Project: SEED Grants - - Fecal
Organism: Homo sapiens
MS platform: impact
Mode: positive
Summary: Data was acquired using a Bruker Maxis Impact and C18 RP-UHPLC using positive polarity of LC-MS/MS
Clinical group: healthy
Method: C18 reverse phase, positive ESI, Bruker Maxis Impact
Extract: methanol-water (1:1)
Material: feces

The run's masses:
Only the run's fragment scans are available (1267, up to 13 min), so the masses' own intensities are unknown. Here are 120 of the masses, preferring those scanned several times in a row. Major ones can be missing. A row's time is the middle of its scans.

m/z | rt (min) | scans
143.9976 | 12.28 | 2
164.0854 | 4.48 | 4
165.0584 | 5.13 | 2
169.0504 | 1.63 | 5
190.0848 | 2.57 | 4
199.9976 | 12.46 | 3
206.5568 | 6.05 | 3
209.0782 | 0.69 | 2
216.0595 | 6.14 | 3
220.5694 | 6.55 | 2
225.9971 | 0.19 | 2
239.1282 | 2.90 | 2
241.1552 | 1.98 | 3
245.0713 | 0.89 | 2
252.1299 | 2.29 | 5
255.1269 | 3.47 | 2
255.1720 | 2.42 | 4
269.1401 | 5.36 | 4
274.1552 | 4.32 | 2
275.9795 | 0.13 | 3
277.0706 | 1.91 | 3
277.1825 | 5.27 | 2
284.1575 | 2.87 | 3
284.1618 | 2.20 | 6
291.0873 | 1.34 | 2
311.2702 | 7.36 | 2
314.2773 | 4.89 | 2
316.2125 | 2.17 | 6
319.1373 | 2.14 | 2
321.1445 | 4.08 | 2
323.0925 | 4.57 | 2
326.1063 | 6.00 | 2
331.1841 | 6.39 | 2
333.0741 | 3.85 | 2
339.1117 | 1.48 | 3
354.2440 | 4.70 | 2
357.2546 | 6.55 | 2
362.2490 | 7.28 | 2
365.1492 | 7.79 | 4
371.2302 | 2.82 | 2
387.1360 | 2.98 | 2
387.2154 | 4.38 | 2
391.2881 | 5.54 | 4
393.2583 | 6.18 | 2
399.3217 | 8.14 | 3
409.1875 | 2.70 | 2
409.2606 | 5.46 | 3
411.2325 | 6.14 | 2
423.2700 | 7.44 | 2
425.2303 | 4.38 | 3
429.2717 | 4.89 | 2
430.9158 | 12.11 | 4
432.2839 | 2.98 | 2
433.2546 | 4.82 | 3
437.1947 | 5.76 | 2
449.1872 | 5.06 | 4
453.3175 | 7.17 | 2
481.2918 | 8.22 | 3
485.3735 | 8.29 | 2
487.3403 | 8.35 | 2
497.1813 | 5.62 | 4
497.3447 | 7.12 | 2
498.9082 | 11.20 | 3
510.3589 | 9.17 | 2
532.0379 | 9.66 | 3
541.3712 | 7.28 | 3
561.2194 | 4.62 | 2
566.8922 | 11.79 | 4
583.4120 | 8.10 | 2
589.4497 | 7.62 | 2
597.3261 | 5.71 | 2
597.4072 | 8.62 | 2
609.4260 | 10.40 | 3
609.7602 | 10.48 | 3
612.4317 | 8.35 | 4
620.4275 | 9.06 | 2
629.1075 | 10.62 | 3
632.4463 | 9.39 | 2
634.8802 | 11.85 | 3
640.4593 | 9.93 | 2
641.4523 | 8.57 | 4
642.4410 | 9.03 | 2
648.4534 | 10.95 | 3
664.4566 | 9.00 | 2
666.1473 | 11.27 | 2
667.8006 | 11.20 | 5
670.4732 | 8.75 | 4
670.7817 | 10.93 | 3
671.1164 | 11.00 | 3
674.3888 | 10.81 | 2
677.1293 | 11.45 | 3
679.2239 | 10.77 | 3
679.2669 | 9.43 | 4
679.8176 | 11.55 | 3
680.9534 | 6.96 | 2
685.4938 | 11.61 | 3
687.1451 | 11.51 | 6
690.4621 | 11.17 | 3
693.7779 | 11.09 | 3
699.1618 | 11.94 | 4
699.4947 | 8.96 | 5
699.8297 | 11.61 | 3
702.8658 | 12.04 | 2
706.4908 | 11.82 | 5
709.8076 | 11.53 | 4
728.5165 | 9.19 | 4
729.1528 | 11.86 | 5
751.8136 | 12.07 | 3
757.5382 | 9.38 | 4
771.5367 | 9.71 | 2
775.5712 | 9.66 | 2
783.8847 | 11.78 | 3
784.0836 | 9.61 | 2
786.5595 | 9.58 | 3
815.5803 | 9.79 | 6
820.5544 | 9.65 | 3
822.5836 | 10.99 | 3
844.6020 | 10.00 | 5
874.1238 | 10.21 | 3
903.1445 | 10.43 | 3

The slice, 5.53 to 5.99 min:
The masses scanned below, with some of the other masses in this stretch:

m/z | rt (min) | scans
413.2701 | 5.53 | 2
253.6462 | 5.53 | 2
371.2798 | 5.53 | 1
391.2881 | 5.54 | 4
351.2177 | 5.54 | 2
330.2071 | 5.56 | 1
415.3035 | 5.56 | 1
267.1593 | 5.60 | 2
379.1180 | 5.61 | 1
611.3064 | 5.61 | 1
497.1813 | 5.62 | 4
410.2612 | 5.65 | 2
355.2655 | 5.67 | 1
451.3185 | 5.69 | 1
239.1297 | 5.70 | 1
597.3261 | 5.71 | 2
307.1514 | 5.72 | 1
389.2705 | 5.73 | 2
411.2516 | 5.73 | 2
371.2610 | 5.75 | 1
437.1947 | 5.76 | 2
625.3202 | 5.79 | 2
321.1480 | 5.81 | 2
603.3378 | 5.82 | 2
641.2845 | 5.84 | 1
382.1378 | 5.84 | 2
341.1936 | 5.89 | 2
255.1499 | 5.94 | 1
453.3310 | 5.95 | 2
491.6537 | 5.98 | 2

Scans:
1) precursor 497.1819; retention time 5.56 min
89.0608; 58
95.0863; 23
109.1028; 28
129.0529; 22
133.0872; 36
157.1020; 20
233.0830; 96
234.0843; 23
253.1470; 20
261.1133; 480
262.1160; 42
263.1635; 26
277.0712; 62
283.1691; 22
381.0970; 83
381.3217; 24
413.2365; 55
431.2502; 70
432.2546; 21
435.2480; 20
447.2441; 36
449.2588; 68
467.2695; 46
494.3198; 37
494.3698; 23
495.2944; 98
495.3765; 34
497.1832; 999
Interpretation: Likely formula C25H30O9 ([M+Na]+, ion C25H30NaO9+). (p = 0.80). Likely class: Benzene and substituted derivatives. A better scan would help confirm this.
Fragment ions:
497.1832 precursor
381.0970 C19H18NaO7+
253.1470 C14H21O4+
233.0830 C13H13O4+
157.1020 C12H13+
133.0872 C6H13O3+
129.0529 C4H10NaO3+
109.1028 C8H13+
95.0863 C7H11+
89.0608 C4H9O2+

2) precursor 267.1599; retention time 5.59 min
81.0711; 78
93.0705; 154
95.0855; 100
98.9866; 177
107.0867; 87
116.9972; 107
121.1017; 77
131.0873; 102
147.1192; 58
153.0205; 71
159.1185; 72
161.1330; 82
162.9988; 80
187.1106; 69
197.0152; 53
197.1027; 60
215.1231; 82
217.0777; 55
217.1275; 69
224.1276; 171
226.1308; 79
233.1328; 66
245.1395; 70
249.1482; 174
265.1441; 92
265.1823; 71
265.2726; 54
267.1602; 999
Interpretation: The ion is C15H23O4+.

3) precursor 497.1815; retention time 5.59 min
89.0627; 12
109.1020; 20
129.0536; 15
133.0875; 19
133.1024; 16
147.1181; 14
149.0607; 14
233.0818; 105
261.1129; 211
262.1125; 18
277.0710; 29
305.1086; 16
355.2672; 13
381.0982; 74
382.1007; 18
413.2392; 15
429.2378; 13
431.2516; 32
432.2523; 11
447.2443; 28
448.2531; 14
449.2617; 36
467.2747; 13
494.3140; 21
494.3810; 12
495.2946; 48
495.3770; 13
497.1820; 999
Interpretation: Likely formula C25H30O9 ([M+Na]+, ion C25H30NaO9+). (p = 0.86). Likely class: Benzene and substituted derivatives. A better scan would help confirm this.
Fragment ions:
497.1820 precursor
381.0982 C19H18NaO7+
233.0818 C13H13O4+
149.0607 C9H9O2+
147.1181 C11H15+
133.1024 C10H13+
133.0875 C6H13O3+
109.1020 C8H13+

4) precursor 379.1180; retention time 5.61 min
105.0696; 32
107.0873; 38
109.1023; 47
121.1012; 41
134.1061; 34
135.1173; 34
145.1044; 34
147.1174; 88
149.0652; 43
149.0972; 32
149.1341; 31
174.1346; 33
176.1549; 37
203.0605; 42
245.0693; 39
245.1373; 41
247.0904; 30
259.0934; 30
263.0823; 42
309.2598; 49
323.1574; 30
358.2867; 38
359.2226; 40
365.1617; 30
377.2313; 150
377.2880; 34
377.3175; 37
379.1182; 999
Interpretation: Low-mass fragments fit 149.1341 C11H17+, 109.1023 C8H13+, 107.0873 C8H11+. No confident formula. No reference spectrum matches.

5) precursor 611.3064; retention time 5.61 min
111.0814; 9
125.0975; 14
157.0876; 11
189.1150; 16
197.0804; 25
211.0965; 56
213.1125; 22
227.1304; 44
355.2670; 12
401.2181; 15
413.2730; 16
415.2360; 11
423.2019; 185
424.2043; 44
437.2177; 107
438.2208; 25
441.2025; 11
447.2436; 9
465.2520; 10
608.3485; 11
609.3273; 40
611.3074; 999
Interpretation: Tentative composition C29H48NaO12+.
Fragment ions:
611.3074 precursor
447.2436 C18H39O12+
441.2025 C18H33O12+
355.2670 C24H35O2+
227.1304 C12H19O4+
157.0876 C8H13O3+
125.0975 C8H13O+
111.0814 C7H11O+

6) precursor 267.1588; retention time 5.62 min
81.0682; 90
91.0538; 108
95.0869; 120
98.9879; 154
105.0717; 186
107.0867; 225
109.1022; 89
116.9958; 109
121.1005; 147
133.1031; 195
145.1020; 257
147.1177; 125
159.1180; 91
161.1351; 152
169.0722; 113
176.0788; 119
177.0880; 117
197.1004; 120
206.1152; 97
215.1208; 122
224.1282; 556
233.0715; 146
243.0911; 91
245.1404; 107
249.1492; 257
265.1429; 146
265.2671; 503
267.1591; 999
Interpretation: Tentative composition C15H23O4+.

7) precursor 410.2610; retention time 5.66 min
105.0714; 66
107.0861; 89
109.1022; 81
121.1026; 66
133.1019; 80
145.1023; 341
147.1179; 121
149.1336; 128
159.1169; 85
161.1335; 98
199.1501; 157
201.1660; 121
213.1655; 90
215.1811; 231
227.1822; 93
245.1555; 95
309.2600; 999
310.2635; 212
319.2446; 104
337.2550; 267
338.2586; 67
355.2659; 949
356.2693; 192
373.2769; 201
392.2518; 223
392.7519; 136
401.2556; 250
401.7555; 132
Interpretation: Mass differences fit H2O to 392.2518. Low-mass fragments fit 149.1336 C11H17+, 121.1026 C9H13+, 109.1022 C8H13+. No confident formula. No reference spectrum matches.

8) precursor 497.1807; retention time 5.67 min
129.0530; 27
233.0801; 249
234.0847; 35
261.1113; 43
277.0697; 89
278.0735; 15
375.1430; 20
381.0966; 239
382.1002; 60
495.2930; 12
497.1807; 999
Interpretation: Likely formula C25H30O9 ([M+Na]+, ion C25H30NaO9+). (p = 0.91). Likely class: Benzene and substituted derivatives.
Fragment ions:
497.1807 precursor
381.0966 C19H18NaO7+

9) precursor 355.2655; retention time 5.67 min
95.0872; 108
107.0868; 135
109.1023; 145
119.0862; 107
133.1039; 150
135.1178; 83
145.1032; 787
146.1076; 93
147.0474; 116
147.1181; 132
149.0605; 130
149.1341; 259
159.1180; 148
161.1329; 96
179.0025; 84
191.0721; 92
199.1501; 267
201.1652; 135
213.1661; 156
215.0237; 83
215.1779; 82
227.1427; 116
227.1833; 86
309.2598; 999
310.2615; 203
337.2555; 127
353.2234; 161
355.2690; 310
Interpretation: The ion is C24H35O2+. (p = 1.00). Likely class: Steroids and steroid derivatives. May be an in-source fragment.
Fragment ions:
337.2555 C24H33O+ loss of H2O
309.2598 C23H33+ loss of CH2O2
227.1427 C16H19O+
215.1779 C16H23+
213.1661 C16H21+
201.1652 C15H21+
199.1501 C15H19+
161.1329 C12H17+
159.1180 C12H15+
149.1341 C11H17+
149.0605 C9H9O2+
147.1181 C11H15+
145.1032 C11H13+
135.1178 C10H15+
119.0862 C9H11+
109.1023 C8H13+
107.0868 C8H11+
95.0872 C7H11+

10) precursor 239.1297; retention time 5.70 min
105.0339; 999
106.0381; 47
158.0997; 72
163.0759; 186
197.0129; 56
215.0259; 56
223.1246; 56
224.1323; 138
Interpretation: Tentative formulas, best first: C13H19O4+, score 0.16. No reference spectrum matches.

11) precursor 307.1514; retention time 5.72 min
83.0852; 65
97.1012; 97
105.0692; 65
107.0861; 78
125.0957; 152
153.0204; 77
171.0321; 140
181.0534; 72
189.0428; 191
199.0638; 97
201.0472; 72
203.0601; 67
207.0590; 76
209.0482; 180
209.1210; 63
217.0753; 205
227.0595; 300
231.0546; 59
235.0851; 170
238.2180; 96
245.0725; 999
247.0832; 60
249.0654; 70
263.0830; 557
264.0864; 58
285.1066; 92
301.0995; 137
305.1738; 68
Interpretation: Low-mass fragments fit 97.1012 C7H13+, 83.0852 C6H11+. No confident formula. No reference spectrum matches.

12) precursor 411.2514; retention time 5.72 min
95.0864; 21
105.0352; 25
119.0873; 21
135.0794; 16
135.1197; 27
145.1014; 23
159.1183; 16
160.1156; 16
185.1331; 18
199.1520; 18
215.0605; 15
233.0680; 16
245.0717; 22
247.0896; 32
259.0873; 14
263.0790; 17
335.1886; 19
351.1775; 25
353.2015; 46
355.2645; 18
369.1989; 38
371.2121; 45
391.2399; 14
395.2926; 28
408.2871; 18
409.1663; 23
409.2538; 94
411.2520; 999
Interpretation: The ion is C24H36NaO4+. A better scan would help confirm this.

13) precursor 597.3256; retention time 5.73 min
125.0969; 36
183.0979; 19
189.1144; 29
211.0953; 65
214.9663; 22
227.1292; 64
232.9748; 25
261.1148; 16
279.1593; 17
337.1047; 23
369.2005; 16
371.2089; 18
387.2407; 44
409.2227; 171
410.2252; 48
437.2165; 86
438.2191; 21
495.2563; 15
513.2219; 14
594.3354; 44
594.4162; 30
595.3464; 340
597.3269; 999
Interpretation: The ion is C29H50NaO11+. (p = 0.98). Likely class: Glycerolipids.
Fragment ions:
597.3269 precursor
437.2165 C21H34NaO8+
261.1148 C15H17O4+
227.1292 C12H19O4+
189.1144 C9H17O4+
183.0979 C8H16NaO3+
125.0969 C8H13O+

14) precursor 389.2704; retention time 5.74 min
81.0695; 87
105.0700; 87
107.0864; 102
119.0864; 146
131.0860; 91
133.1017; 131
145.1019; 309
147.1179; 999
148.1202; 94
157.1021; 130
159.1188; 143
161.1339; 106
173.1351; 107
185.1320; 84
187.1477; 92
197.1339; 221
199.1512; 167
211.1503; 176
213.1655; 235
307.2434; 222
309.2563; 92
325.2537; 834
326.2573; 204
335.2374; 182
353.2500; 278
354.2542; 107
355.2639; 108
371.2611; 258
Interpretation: The ion is C24H37O4+. (p = 1.00).
Fragment ions:
371.2611 C24H35O3+ loss of H2O
353.2500 C24H33O2+ loss of 2 H2O
335.2374 C24H31O+ loss of 3 H2O
325.2537 C23H33O+ loss of CH2O2 + H2O
309.2563 C23H33+ loss of CH4O4
307.2434 C23H31+
213.1655 C16H21+
211.1503 C16H19+
197.1339 C15H17+
187.1477 C14H19+
185.1320 C14H17+
161.1339 C12H17+
159.1188 C12H15+
157.1021 C12H13+
147.1179 C11H15+
145.1019 C11H13+
133.1017 C10H13+
131.0860 C10H11+
119.0864 C9H11+
107.0864 C8H11+
105.0700 C8H9+
81.0695 C6H9+

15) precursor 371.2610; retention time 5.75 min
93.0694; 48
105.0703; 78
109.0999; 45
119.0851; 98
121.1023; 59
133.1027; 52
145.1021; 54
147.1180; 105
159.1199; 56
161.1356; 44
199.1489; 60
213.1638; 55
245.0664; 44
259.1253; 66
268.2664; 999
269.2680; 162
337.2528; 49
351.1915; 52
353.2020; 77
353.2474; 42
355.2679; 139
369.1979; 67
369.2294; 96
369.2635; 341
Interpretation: The ion is C24H35O3+. A better scan would help confirm this. Some main peaks are unassigned, so the spectrum may be mixed.

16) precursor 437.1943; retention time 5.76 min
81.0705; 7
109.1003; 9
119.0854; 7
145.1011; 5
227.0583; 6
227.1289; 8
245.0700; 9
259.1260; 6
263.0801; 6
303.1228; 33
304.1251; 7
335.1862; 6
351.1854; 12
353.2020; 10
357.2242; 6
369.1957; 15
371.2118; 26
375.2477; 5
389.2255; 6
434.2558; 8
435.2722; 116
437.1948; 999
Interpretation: Tentative composition C24H30NaO6+. A better scan would help confirm this.

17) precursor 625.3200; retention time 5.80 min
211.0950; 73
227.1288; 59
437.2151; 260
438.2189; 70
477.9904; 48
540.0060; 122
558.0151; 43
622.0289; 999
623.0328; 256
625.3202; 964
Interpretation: The ion is C30H50NaO12+. This ion alone may not settle the call. Some main peaks are unassigned, so the spectrum may be mixed.

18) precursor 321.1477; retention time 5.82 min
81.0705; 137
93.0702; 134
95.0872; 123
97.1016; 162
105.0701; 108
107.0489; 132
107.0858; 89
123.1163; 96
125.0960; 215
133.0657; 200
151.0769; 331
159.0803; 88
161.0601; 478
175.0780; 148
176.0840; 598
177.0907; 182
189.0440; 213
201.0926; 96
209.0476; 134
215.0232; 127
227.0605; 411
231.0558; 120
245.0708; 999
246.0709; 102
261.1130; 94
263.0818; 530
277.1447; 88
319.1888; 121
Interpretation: Probably not a sample metabolite as such: calcium adduct ion, CaC12H27NO6+. (p = 0.52)

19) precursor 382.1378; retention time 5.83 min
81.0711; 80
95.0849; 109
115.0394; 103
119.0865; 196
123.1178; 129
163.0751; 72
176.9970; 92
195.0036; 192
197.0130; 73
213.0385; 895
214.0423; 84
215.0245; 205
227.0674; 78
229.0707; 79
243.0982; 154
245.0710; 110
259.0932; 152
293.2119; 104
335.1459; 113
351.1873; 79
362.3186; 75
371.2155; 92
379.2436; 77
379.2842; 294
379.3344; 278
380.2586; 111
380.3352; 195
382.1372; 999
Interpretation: Low-mass fragments fit 123.1178 C9H15+, 81.0711 C6H9+. No confident formula. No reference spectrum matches.

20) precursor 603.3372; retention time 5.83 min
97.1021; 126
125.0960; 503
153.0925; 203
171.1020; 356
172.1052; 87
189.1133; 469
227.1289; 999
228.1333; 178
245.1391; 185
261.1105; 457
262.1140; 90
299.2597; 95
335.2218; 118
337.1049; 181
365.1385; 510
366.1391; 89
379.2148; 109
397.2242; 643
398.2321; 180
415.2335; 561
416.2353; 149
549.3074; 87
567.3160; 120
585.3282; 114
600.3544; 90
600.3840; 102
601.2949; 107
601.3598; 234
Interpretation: Tentative composition C30H51O12+.
Fragment ions:
585.3282 C30H49O11+ loss of H2O
567.3160 C30H47O10+ loss of 2 H2O
549.3074 C30H45O9+ loss of 3 H2O
415.2335 C21H35O8+
397.2242 C21H33O7+
379.2148 C21H31O6+
335.2218 C20H31O4+
299.2597 C18H35O3+
261.1105 C15H17O4+
245.1391 C12H21O5+
227.1289 C12H19O4+
189.1133 C9H17O4+
171.1020 C9H15O3+
153.0925 C9H13O2+
125.0960 C8H13O+
97.1021 C7H13+

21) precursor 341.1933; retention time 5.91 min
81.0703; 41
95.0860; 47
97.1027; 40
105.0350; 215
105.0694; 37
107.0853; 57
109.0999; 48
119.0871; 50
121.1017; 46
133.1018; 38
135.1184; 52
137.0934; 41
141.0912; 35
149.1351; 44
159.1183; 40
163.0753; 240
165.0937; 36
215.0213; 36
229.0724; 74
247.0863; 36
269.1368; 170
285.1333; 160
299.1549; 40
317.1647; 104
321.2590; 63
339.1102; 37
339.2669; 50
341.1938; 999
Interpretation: Tentative composition C16H30NaO6+. The call may need more than this one scan. (p = 0.56).
Fragment ions:
341.1938 precursor
285.1333 C12H22NaO6+ loss of C4H8
163.0753 C10H11O2+
159.1183 C12H15+
141.0912 C8H13O2+
137.0934 C7H14NaO+
135.1184 C10H15+
133.1018 C10H13+
121.1017 C9H13+
119.0871 C9H11+
107.0853 C8H11+
105.0350 C7H5O+
97.1027 C7H13+
95.0860 C7H11+
81.0703 C6H9+

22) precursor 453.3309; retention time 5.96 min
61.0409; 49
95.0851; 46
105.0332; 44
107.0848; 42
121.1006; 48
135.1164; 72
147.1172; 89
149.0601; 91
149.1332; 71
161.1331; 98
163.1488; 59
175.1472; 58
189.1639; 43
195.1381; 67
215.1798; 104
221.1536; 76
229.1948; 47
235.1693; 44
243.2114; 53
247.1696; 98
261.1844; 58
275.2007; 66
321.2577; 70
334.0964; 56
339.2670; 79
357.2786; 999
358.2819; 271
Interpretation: Tentative formulas, best first: C25H45N2O5+, score 0.10. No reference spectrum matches.

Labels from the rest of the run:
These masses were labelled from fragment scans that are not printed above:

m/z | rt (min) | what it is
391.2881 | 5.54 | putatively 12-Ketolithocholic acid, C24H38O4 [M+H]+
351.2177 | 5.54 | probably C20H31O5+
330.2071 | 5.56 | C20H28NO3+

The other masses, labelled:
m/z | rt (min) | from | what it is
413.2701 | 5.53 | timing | probably [M+Na]+ of the molecule that gives 391.2881 (putatively 12-Ketolithocholic acid)
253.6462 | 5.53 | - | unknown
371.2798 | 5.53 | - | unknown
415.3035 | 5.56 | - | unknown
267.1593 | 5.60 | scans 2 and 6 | probably C15H23O4+
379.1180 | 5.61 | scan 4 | unknown
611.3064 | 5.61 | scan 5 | tentatively C29H48NaO12+
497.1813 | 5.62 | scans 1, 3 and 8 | probably C25H30O9 [M+Na]+
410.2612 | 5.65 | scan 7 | unknown
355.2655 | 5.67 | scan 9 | C24H35O2+
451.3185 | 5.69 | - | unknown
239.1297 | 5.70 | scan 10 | unknown
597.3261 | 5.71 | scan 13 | C29H50NaO11+
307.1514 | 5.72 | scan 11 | unknown
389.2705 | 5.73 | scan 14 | C24H37O4+
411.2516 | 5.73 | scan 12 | probably C24H36NaO4+
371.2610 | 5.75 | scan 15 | probably C24H35O3+ (the spectrum may be mixed)
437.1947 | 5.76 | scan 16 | tentatively C24H30NaO6+
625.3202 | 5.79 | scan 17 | probably C30H50NaO12+ (the spectrum may be mixed)
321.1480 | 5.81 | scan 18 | probably a calcium adduct ion
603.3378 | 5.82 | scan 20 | tentatively C30H51O12+
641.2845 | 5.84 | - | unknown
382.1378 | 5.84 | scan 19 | unknown
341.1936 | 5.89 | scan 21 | tentatively C16H30NaO6+
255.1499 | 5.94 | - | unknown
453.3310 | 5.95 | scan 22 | unknown
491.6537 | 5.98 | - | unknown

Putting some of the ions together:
- At 5.54 min, 2 masses probably come from one molecule, putatively 12-Ketolithocholic acid (C24H38O4): 391.2881 [M+H]+ and 413.2701 [M+Na]+.